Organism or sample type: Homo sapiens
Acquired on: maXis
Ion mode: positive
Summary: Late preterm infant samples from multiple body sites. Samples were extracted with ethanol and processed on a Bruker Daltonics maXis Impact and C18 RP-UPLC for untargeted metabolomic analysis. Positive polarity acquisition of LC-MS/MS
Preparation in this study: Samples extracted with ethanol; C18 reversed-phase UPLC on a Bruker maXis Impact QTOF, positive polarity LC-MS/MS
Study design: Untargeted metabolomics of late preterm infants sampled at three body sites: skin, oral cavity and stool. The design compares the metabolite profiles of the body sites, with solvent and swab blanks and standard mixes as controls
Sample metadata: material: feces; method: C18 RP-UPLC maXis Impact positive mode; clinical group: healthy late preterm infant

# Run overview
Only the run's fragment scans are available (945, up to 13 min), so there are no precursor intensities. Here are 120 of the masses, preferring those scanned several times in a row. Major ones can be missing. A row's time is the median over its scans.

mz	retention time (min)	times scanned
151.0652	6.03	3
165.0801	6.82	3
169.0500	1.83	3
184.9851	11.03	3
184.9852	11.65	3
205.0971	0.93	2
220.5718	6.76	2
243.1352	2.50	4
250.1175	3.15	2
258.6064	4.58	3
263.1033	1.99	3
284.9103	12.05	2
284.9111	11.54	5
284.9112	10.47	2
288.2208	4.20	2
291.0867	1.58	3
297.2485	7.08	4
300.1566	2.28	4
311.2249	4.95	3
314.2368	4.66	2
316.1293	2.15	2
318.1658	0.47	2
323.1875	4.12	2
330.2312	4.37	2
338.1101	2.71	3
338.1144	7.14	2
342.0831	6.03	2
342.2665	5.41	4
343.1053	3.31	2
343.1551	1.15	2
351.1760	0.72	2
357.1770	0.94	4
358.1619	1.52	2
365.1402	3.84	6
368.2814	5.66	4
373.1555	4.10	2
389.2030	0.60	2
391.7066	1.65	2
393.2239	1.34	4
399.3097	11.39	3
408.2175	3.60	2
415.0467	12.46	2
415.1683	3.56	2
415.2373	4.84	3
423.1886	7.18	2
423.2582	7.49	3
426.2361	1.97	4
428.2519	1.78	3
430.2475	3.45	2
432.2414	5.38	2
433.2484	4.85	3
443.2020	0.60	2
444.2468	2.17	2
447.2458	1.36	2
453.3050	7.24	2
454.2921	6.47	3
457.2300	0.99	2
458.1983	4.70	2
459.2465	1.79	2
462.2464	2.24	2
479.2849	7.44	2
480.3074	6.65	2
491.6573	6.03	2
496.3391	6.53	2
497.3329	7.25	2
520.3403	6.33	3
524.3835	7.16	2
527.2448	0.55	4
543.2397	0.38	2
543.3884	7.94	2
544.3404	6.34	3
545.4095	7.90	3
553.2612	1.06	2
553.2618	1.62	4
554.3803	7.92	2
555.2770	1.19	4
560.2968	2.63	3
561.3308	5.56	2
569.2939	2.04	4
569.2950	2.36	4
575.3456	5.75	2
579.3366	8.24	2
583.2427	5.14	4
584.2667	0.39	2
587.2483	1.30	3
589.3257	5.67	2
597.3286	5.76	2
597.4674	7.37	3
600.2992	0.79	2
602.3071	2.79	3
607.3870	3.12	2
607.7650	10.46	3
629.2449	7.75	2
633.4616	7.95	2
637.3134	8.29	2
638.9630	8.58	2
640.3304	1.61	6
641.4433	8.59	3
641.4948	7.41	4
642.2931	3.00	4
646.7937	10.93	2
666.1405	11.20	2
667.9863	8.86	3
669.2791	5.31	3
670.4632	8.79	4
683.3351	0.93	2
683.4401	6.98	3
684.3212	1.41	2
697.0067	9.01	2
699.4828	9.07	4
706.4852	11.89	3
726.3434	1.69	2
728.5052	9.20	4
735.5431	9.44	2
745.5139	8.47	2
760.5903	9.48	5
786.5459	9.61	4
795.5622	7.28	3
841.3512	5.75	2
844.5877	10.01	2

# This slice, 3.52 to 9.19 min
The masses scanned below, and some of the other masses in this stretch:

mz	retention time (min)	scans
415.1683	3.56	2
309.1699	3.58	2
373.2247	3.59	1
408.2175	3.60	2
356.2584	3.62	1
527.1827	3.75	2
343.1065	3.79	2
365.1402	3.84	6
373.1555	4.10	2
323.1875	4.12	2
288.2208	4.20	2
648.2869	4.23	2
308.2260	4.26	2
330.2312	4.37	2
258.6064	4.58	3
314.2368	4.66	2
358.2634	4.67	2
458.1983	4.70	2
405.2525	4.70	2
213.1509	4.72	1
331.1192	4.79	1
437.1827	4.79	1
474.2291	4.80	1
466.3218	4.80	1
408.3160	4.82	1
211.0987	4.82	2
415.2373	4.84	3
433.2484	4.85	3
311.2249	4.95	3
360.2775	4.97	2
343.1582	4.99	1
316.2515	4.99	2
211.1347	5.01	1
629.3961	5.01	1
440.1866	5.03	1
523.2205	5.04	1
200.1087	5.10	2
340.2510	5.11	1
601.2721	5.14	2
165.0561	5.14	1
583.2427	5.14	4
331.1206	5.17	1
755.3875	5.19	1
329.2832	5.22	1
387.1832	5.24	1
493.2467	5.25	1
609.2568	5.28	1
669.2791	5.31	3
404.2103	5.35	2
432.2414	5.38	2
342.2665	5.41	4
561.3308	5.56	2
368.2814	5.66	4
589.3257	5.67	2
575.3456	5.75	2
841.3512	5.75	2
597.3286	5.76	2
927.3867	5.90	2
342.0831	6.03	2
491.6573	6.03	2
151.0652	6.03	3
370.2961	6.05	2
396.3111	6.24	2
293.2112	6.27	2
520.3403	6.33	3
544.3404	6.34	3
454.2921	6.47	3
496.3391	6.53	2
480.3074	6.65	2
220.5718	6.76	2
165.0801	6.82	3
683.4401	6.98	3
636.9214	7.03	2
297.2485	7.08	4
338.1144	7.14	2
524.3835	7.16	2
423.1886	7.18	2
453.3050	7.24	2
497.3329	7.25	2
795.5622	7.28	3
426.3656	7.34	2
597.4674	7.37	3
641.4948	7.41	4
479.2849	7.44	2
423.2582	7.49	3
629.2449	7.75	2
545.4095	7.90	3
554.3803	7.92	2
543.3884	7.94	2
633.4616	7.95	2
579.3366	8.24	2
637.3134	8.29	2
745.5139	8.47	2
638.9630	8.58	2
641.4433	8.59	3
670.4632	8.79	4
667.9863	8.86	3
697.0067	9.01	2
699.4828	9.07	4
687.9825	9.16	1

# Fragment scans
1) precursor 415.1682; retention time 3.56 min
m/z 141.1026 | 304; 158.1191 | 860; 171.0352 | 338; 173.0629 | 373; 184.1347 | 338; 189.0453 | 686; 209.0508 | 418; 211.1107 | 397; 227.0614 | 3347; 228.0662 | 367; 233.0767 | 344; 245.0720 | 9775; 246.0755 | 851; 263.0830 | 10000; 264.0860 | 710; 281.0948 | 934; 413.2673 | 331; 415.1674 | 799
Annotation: Tentative formulas, best first: C22H27N2O4S+, score 0.45. Fragments with one fitting formula: 158.1191 C8H16NO2+.

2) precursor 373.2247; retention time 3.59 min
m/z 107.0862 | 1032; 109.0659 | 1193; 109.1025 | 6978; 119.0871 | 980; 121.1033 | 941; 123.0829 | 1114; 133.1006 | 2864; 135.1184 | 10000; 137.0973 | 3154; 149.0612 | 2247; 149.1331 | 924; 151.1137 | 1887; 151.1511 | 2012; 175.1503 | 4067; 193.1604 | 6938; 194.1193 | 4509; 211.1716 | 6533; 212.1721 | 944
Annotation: Ion C19H33O7+, likely [M+H]+ of C19H32O7; structure open. Class: Fatty Acyls.
Annotated peaks:
  107.0862 = C8H11+
  109.0659 = C7H9O+
  109.1025 = C8H13+
  119.0871 = C9H11+
  133.1006 = C10H13+
  135.1184 = C10H15+
  137.0973 = C9H13O+
  149.0612 = C9H9O2+
  149.1331 = C11H17+
  193.1604 = C13H21O+ (C6H12O6 lost)
Ranked candidates for C19H32O7 [M+H]+:
  CC1=CC(=O)CC(C)(C)C1CCC(C)OC1OC(CO)C(O)C(O)C1O 12%
  not listed 88%

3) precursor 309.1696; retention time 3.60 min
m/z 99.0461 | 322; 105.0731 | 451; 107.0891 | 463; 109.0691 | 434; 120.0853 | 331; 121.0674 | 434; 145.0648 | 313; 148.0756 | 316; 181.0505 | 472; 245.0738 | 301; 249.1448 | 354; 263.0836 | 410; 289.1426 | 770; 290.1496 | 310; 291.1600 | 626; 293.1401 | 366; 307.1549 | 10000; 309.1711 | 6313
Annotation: Tentative formulas, best first: C17H25O5+, score 0.87. If right, neutral C17H24O5, [M+H]+. Assuming C17H25O5+: fragment formulas: 291.1600 C17H23O4+, 181.0505 C9H9O4+.

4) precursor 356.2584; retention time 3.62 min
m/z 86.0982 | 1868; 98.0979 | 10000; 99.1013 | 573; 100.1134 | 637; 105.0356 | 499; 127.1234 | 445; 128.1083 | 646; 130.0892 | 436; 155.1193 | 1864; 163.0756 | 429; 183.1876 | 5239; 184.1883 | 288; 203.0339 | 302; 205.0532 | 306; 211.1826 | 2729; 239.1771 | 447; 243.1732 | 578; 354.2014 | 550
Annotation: Ion formula probably C18H34N3O4+.
Annotated peaks:
  98.0979 = C6H12N+
  100.1134 = C6H14N+
  127.1234 = C7H15N2+
  128.1083 = C7H14NO+
  155.1193 = C8H15N2O+
  163.0756 = C10H11O2+
  211.1826 = C12H23N2O+ (C6H11NO3 lost)
  239.1771 = C13H23N2O2+ (C5H11NO2 lost)

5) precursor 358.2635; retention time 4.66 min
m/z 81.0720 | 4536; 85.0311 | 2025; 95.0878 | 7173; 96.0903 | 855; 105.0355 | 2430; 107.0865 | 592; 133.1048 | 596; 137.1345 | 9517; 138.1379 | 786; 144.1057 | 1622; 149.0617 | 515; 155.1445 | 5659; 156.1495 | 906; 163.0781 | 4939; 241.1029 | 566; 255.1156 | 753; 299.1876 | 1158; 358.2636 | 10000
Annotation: Fragments with one fitting formula: 155.1445 C10H19O+, 107.0865 C8H11+.

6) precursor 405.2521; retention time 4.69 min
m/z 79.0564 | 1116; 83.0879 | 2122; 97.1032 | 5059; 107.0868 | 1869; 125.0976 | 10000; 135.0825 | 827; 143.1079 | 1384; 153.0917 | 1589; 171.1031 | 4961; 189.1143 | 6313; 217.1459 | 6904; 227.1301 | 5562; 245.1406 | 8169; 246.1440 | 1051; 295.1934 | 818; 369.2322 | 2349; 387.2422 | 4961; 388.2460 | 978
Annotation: Ion formula probably C20H37O8+.
Annotated peaks:
  107.0868 = C8H11+
  125.0976 = C8H13O+
  143.1079 = C8H15O2+
  153.0917 = C9H13O2+
  171.1031 = C9H15O3+
  227.1301 = C12H19O4+ (C8H18O4 lost)
  245.1406 = C12H21O5+ (C8H16O3 lost)
  295.1934 = C17H27O4+

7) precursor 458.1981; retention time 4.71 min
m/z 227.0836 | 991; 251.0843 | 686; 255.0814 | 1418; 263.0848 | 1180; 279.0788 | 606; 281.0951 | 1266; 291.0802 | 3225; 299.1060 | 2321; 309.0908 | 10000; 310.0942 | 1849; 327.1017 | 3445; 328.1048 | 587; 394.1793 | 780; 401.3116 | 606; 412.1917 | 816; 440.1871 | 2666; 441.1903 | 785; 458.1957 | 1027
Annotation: Tentative formulas, best first: C20H32N3O7S+, score 0.18. Neutral losses: H2O to 440.1871.

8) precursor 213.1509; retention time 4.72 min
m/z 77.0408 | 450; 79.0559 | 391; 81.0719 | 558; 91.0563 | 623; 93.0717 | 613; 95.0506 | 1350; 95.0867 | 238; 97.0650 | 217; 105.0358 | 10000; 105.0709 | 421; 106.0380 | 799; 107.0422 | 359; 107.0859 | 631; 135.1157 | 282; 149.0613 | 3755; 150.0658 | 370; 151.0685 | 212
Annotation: Fragments with one fitting formula: 95.0506 C6H7O+.

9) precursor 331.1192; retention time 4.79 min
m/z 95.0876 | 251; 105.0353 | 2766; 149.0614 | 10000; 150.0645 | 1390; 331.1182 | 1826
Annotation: Ion formula probably C18H19O6+. This scan alone may not settle the call. Much of the strong signal is not assigned to this ion.

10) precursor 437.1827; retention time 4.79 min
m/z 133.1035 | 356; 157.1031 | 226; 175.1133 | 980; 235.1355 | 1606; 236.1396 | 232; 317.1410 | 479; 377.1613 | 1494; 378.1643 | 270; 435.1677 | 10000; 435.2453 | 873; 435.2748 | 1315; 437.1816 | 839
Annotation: Ion formula probably C20H30NaO9+. This scan alone may not settle the call. Much of the strong signal is not assigned to this ion.

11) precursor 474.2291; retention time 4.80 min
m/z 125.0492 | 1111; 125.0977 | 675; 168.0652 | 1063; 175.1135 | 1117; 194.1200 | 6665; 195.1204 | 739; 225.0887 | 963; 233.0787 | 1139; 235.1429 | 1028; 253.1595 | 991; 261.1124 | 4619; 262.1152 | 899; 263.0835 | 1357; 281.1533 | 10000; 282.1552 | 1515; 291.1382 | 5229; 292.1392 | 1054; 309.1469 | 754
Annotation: Fragments with one fitting formula: 125.0977 C8H13O+.

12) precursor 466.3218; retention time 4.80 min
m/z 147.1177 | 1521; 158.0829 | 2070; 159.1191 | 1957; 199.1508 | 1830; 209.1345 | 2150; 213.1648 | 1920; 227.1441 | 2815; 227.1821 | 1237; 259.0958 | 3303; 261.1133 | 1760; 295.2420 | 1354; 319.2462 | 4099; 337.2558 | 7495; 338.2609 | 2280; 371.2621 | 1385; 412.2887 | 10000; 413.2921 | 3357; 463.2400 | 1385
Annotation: [M+H]+ of C26H43NO6, probably glycocholic acid, CC(CCC(=O)NCC(=O)O)C1CCC2C3C(O)CC4CC(O)CCC4(C)C3CC(O)C12C.
Annotated peaks:
  147.1177 = C11H15+
  209.1345 = C16H17+
  213.1648 = C16H21+
  227.1441 = C16H19O+
  319.2462 = C17H35O5+ (C9H9NO lost)
  337.2558 = C24H33O+
  412.2887 = C26H38NO3+ (3 H2O lost)
Ranked candidates for C26H43NO6 [M+H]+:
  glycocholic acid, CC(CCC(=O)NCC(=O)O)C1CCC2C3C(O)CC4CC(O)CCC4(C)C3CC(O)C12C 84%
  not listed 16%

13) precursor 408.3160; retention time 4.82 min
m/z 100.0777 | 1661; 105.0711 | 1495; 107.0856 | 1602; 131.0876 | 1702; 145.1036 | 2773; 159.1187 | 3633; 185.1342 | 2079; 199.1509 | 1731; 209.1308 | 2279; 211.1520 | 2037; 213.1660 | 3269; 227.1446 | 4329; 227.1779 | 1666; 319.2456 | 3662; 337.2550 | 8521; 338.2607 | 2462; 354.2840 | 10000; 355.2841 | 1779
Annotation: Neutral losses: 3 H2O to 354.2840. Fragments with one fitting formula: 107.0856 C8H11+, 105.0711 C8H9+.

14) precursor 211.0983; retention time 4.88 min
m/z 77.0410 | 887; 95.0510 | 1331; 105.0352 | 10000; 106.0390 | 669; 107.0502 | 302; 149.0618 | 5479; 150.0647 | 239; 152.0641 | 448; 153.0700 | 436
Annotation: Ion formula probably C11H15O4+. This scan alone may not settle the call. Much of the strong signal is not assigned to this ion.

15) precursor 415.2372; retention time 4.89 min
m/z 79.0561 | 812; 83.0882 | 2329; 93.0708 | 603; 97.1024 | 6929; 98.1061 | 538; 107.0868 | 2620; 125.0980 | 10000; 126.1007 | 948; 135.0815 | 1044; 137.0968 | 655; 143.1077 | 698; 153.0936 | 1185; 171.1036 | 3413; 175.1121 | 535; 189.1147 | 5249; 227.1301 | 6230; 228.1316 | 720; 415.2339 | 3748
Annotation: Fragments with one fitting formula: 107.0868 C8H11+, 97.1024 C7H13+, 93.0708 C7H9+.

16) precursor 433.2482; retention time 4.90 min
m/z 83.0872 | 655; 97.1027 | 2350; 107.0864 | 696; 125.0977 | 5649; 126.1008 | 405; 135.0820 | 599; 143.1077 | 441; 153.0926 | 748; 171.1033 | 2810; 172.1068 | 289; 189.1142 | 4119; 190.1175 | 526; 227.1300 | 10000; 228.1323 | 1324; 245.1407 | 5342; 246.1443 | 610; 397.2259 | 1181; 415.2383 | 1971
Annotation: Reads as magnesium adduct ion (MgC18H39N3O5S+).

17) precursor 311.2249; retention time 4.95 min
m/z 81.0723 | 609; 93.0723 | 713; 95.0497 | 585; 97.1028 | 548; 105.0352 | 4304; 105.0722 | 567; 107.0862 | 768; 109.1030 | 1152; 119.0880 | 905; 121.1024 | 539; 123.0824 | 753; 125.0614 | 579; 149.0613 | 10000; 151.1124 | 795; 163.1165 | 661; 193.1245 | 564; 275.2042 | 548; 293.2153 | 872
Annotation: The ion is C18H31O4+. This scan alone may not settle the call.
Annotated peaks:
  95.0497 = C6H7O+
  107.0862 = C8H11+
  121.1024 = C9H13+ (C9H18O4 lost)
  149.0613 = C9H9O2+
  151.1124 = C10H15O+ (C8H16O3 lost)

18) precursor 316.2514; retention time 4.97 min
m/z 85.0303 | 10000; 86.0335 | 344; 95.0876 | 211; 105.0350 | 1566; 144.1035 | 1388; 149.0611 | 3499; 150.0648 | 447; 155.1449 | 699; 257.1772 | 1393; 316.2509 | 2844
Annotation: Ion formula probably C17H34NO4+. This scan alone may not settle the call.

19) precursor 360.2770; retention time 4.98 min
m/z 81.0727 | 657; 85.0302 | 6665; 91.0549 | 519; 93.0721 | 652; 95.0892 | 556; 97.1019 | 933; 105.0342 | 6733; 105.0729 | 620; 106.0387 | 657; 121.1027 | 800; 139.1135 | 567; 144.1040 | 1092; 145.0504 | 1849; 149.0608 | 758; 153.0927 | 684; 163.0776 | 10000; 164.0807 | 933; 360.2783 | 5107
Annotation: Fragments with one fitting formula: 153.0927 C9H13O2+, 121.1027 C9H13+, 97.1019 C7H13+, 91.0549 C7H7+.

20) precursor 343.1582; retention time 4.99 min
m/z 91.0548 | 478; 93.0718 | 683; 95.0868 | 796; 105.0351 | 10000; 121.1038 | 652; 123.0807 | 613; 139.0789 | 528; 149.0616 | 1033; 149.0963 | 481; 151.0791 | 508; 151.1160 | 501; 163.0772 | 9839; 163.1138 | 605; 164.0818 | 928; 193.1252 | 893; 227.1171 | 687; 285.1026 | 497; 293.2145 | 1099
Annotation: Ion formula probably C20H24ClN2O+. This scan alone may not settle the call.
Annotated peaks:
  91.0548 = C7H7+
  95.0868 = C7H11+
  105.0351 = C7H5O+
  123.0807 = C8H11O+
  149.0963 = C10H13O+ (C10H11ClN2 lost)
  227.1171 = C14H15N2O+ (C6H9Cl lost)
  285.1026 = C18H18ClO+ (C2H6N2 lost)

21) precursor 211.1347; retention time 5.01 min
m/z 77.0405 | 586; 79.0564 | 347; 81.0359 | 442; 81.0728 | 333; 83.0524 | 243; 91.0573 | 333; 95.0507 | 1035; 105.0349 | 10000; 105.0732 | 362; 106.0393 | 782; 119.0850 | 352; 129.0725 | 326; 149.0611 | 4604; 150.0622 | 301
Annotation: Tentative formulas, best first: C12H19O3+, score 0.27. Fragments with one fitting formula: 95.0507 C6H7O+.

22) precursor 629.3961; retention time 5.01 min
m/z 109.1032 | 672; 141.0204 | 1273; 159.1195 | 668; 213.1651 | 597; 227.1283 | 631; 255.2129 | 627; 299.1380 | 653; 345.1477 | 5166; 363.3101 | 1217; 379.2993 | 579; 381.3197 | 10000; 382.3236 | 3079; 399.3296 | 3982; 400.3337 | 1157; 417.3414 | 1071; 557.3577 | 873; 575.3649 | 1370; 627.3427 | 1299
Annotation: Ion C33H57O11+, likely [M+H]+ of C33H56O11; structure open.

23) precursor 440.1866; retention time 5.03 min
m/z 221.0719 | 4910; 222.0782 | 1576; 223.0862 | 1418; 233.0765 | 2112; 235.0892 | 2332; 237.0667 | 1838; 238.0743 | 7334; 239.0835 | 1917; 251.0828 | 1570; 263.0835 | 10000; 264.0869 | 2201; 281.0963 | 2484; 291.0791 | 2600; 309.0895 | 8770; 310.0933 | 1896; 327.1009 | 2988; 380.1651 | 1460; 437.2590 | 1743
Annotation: Ion C23H26N3O6+, likely [M+H]+ of C23H25N3O6; structure open.
Annotated peaks:
  221.0719 = C14H9N2O+
  223.0862 = C14H11N2O+
  233.0765 = C8H13N2O6+
  237.0667 = C14H9N2O2+
  239.0835 = C14H11N2O2+
  251.0828 = C15H11N2O2+ (C8H15NO4 lost)
  263.0835 = C16H11N2O2+ (C7H15NO4 lost)
  281.0963 = C21H13O+

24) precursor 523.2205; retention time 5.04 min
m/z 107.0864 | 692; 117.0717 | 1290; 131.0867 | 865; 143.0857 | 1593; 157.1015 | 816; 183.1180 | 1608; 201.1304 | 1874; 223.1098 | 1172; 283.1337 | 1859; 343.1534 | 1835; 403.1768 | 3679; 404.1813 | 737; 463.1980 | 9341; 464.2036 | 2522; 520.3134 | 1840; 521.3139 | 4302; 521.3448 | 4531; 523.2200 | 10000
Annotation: Neutral losses: C2H4O2 to 463.1980. Fragments with one fitting formula: 157.1015 C12H13+, 143.0857 C11H11+, 131.0867 C10H11+, 107.0864 C8H11+.

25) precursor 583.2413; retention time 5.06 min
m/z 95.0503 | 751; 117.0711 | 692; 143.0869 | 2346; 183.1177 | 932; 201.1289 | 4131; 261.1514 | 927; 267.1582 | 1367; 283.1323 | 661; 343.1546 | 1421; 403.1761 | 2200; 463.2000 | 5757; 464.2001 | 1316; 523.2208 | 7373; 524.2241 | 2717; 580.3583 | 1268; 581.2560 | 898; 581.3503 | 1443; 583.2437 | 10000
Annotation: Ion formula probably C28H39O13+. This scan alone may not settle the call.
Annotated peaks:
  95.0503 = C6H7O+
  117.0711 = C9H9+
  143.0869 = C11H11+
  183.1177 = C14H15+
  201.1289 = C14H17O+
  267.1582 = C15H23O4+
  283.1323 = C18H19O3+
  343.1546 = C20H23O5+
  403.1761 = C22H27O7+ (C6H12O6 lost)
  463.2000 = C24H31O9+ (C4H8O4 lost)
  523.2208 = C26H35O11+ (C2H4O2 lost)
  583.2437 = precursor

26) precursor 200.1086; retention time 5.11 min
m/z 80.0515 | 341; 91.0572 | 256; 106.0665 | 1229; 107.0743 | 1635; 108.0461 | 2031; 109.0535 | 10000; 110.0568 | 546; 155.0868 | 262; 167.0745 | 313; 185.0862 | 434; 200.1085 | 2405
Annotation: Tentatively 3-(4-methylanilino)phenol, Cc1ccc(Nc2cccc(O)c2)cc1 or a related isomer (C13H13NO, [M+H]+). Class: Benzene and substituted derivatives.
Annotated peaks:
  106.0665 = C7H8N+ (C6H6O lost)
  200.1085 = precursor

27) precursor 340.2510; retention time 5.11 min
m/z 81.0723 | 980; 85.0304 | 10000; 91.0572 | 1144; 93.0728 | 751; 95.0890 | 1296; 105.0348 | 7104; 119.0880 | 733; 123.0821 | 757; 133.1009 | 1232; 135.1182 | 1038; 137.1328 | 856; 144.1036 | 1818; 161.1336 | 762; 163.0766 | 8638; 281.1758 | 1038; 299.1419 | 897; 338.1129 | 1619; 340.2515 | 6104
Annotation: The ion is C19H34NO4+. Class: Fatty Acyls.
Annotated peaks:
  105.0348 = C7H5O+
  123.0821 = C8H11O+
  133.1009 = C10H13+
  135.1182 = C10H15+
  137.1328 = C10H17+
  144.1036 = C7H14NO2+ (C12H20O2 lost)
  161.1336 = C12H17+ (C7H17NO4 lost)
  163.0766 = C10H11O2+
  281.1758 = C16H25O4+ (C3H9N lost)
  340.2515 = precursor

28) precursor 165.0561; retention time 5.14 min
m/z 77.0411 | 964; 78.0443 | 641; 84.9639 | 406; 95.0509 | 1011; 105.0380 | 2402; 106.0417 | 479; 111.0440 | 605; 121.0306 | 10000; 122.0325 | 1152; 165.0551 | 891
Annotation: Ion formula probably C9H9O3+. This scan alone may not settle the call. Much of the strong signal is not assigned to this ion.

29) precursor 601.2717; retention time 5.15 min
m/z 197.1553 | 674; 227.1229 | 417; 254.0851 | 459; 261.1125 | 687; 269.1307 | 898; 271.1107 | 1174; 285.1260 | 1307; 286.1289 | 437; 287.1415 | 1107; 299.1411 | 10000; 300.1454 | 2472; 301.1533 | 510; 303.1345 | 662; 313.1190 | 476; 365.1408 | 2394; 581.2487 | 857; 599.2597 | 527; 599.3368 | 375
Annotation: Ion C33H37N4O7+, likely [M+H]+ of C33H36N4O7; structure open. Class: Tetrapyrroles and derivatives.
Annotated peaks:
  197.1553 = C12H21O2+
  227.1229 = C7H19N2O6+
  303.1345 = C16H19N2O4+
  313.1190 = C17H17N2O4+
Ranked candidates for C33H36N4O7 [M+H]+:
  C=CC1=C(C)C(=Cc2[nH]c(Cc3[nH]c(C=C4NC(=O)C(C)=C4C=C)c(C)c3CCC(=O)O)c(CCC(=O)O)c2C)[NH+]([O-])C1=O 10%
  C=CC1=C(C)C(=Cc2[nH]c(Cc3[nH]c(C=C4NC(=O)C(C)=C4C4CO4)c(C)c3CCC(=O)O)c(CCC(=O)O)c2C)NC1=O (in silico) 7%
  C=CC1=C(C)C(=O)NC1=Cc1[nH]c(Cc2[nH]c(C=C3NC(=O)C(C4CO4)=C3C)c(C)c2CCC(=O)O)c(CCC(=O)O)c1C (in silico) 3%
  not listed 80%

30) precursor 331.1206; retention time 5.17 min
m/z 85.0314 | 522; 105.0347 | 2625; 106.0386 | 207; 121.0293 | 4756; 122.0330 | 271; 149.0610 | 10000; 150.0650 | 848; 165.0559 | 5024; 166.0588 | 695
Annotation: Ion C18H19O6+, likely [M+H]+ of C18H18O6; structure open. Class: Benzene and substituted derivatives. This scan alone may not settle the call.
Annotated peaks:
  105.0347 = C7H5O+
  121.0293 = C7H5O2+
  149.0610 = C9H9O2+ (C9H10O4 lost)
  165.0559 = C9H9O3+ (C9H10O3 lost)
Ranked candidates for C18H18O6 [M+H]+:
  O=C(OCCOCCOC(=O)c1ccc(O)cc1)c1ccccc1 (in silico) 14%
  O=C(OCCOCCOC(=O)c1ccccc1O)c1ccccc1 (in silico) 5%
  not listed 81%

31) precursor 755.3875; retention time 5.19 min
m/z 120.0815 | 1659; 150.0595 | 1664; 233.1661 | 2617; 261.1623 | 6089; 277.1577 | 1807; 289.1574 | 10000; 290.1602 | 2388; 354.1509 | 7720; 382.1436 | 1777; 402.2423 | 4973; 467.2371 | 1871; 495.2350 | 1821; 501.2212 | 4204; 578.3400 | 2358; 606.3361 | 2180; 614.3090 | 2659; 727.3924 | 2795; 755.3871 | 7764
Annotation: Neutral losses: CO to 727.3924. Fragments with one fitting formula: 120.0815 C8H10N+. Often a marker: 120.0815 (phenylalanine immonium); isomers are possible.

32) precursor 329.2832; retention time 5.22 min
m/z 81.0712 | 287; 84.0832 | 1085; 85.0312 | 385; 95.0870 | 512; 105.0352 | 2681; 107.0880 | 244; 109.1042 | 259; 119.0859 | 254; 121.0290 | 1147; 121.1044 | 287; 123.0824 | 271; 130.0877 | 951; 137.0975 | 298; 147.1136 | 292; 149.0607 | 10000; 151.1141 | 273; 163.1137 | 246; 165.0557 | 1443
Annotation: Ion formula probably C18H37N2O3+. This scan alone may not settle the call.
Annotated peaks:
  95.0870 = C7H11+
  121.0290 = C7H5O2+
  130.0877 = C6H12NO2+ (C12H25NO lost)
  149.0607 = C9H9O2+

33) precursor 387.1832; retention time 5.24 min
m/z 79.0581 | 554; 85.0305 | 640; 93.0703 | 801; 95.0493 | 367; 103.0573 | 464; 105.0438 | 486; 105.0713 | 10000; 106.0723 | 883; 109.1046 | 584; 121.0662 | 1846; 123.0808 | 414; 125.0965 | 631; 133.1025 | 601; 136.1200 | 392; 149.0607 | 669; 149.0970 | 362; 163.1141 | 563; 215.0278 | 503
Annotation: Ion C22H27O6+, likely [M+H]+ of C22H26O6; structure open.
Annotated peaks:
  93.0703 = C7H9+
  105.0713 = C8H9+
  121.0662 = C8H9O+
  123.0808 = C8H11O+
  125.0965 = C8H13O+
  133.1025 = C10H13+
  149.0607 = C9H9O2+
Ranked candidates for C22H26O6 [M+H]+:
  Cc1ccc(C2OC3COC(c4ccc(C)cc4)OC3C(C(O)CO)O2)cc1 51%
  Cc1ccc(C2OCC(C3OC(c4ccc(C)cc4)OC3C(O)CO)O2)cc1 5%
  Cc1ccc(C2OCC(C(O)C(O)C3COC(c4ccc(C)cc4)O3)O2)cc1 4%
  not listed 40%

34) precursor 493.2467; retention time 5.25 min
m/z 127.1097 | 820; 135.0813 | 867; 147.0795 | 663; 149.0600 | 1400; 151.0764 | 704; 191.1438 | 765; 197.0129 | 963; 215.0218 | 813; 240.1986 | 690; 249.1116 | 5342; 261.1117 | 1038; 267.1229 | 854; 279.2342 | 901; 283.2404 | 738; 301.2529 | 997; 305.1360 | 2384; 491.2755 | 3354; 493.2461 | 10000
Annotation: Unassigned.

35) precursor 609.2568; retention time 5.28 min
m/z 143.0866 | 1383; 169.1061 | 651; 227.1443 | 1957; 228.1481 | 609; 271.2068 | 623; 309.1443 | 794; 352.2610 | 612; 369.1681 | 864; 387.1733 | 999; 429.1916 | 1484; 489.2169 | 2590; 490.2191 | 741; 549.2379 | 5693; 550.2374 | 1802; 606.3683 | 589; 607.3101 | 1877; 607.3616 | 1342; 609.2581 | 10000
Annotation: Ion C28H42NaO13+, likely [M+Na]+ of C28H42O13; structure open. This scan alone may not settle the call.
Annotated peaks:
  143.0866 = C11H11+
  227.1443 = C16H19O+
  271.2068 = C19H27O+
  309.1443 = C18H22NaO3+
  369.1681 = C20H26NaO5+
  429.1916 = C22H30NaO7+ (C6H12O6 lost)
  489.2169 = C26H33O9+
  549.2379 = C28H37O11+
  609.2581 = precursor

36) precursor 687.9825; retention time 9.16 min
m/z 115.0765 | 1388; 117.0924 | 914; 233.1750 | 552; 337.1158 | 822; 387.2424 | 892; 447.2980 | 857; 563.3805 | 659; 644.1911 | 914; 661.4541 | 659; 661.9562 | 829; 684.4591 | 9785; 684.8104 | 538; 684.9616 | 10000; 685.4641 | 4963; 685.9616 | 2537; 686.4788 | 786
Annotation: Fragments with one fitting formula: 117.0924 C6H13O2+, 115.0765 C6H11O2+.

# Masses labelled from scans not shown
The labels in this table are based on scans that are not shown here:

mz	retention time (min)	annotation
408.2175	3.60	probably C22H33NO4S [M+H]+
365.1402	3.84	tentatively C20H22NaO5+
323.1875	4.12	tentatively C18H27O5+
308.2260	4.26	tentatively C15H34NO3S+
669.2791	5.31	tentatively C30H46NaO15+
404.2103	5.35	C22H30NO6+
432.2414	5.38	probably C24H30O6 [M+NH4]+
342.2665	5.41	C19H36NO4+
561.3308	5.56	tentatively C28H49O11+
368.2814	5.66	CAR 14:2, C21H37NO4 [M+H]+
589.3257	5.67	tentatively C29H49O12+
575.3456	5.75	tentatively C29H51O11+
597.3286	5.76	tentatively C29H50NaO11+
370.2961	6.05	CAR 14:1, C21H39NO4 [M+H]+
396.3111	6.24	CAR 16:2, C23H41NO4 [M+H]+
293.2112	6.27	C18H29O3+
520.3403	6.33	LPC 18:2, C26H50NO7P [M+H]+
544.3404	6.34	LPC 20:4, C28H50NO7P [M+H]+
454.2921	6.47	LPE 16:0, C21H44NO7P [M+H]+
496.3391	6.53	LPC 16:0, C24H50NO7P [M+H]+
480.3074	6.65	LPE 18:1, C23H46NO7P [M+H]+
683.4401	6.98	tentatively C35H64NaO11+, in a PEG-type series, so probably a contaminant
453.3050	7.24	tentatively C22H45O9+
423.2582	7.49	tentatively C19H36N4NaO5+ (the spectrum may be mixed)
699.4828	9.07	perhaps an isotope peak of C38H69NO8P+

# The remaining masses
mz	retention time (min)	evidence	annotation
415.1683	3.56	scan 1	unassigned
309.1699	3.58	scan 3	unassigned
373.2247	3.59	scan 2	probably C19H32O7 [M+H]+
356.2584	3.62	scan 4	tentatively C18H34N3O4+
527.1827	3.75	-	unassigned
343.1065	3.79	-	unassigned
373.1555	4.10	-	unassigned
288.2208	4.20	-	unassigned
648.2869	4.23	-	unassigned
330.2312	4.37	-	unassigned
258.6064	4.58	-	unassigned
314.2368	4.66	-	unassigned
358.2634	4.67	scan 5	unassigned
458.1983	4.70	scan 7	unassigned
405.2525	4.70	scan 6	tentatively C20H37O8+
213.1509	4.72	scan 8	unassigned
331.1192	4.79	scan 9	tentatively C18H19O6+ (the spectrum may be mixed)
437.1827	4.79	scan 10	tentatively C20H30NaO9+ (the spectrum may be mixed)
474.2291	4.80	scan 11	unassigned
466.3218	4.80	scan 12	likely glycocholic acid, C26H43NO6 [M+H]+
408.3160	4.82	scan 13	unassigned
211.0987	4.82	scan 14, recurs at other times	tentatively C11H15O4+ (the spectrum may be mixed) (perhaps background, or a peak's tail)
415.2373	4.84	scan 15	unassigned
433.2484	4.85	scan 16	probably a magnesium adduct ion
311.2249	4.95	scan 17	probably C18H31O4+
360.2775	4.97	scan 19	unassigned
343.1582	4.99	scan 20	tentatively C20H24ClN2O+
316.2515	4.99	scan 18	tentatively C17H34NO4+
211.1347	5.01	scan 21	unassigned
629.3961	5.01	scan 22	probably C33H56O11 [M+H]+
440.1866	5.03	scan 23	probably C23H25N3O6 [M+H]+
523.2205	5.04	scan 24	unassigned
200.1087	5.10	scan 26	tentatively 3-(4-methylanilino)phenol or an isomer, C13H13NO [M+H]+
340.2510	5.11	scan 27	C19H34NO4+
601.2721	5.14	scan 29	probably C33H36N4O7 [M+H]+
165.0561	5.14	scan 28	tentatively C9H9O3+ (the spectrum may be mixed)
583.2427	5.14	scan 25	tentatively C28H39O13+
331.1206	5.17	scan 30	probably C18H18O6 [M+H]+
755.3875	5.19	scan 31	unassigned
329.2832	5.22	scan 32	tentatively C18H37N2O3+
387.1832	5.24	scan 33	probably C22H26O6 [M+H]+
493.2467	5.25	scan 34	unassigned
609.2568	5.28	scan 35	probably C28H42O13 [M+Na]+
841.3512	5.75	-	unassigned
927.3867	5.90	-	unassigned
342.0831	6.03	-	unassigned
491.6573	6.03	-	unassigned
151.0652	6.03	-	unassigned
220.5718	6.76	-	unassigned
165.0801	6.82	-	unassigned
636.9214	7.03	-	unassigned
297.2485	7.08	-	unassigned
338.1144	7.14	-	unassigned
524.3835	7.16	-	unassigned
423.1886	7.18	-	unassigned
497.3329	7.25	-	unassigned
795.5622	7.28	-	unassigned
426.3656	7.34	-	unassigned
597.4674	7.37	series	probably a PEG-type polymer or detergent, in a series 44.026 Da apart in neutral mass
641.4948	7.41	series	probably a PEG-type polymer or detergent, in a series 44.026 Da apart in neutral mass
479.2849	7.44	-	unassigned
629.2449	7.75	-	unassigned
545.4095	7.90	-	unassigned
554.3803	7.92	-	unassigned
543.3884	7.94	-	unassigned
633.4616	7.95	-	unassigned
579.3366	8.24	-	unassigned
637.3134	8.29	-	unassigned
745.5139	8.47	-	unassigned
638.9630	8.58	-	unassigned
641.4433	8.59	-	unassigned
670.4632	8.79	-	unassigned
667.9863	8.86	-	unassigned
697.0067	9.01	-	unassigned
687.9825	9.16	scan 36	unassigned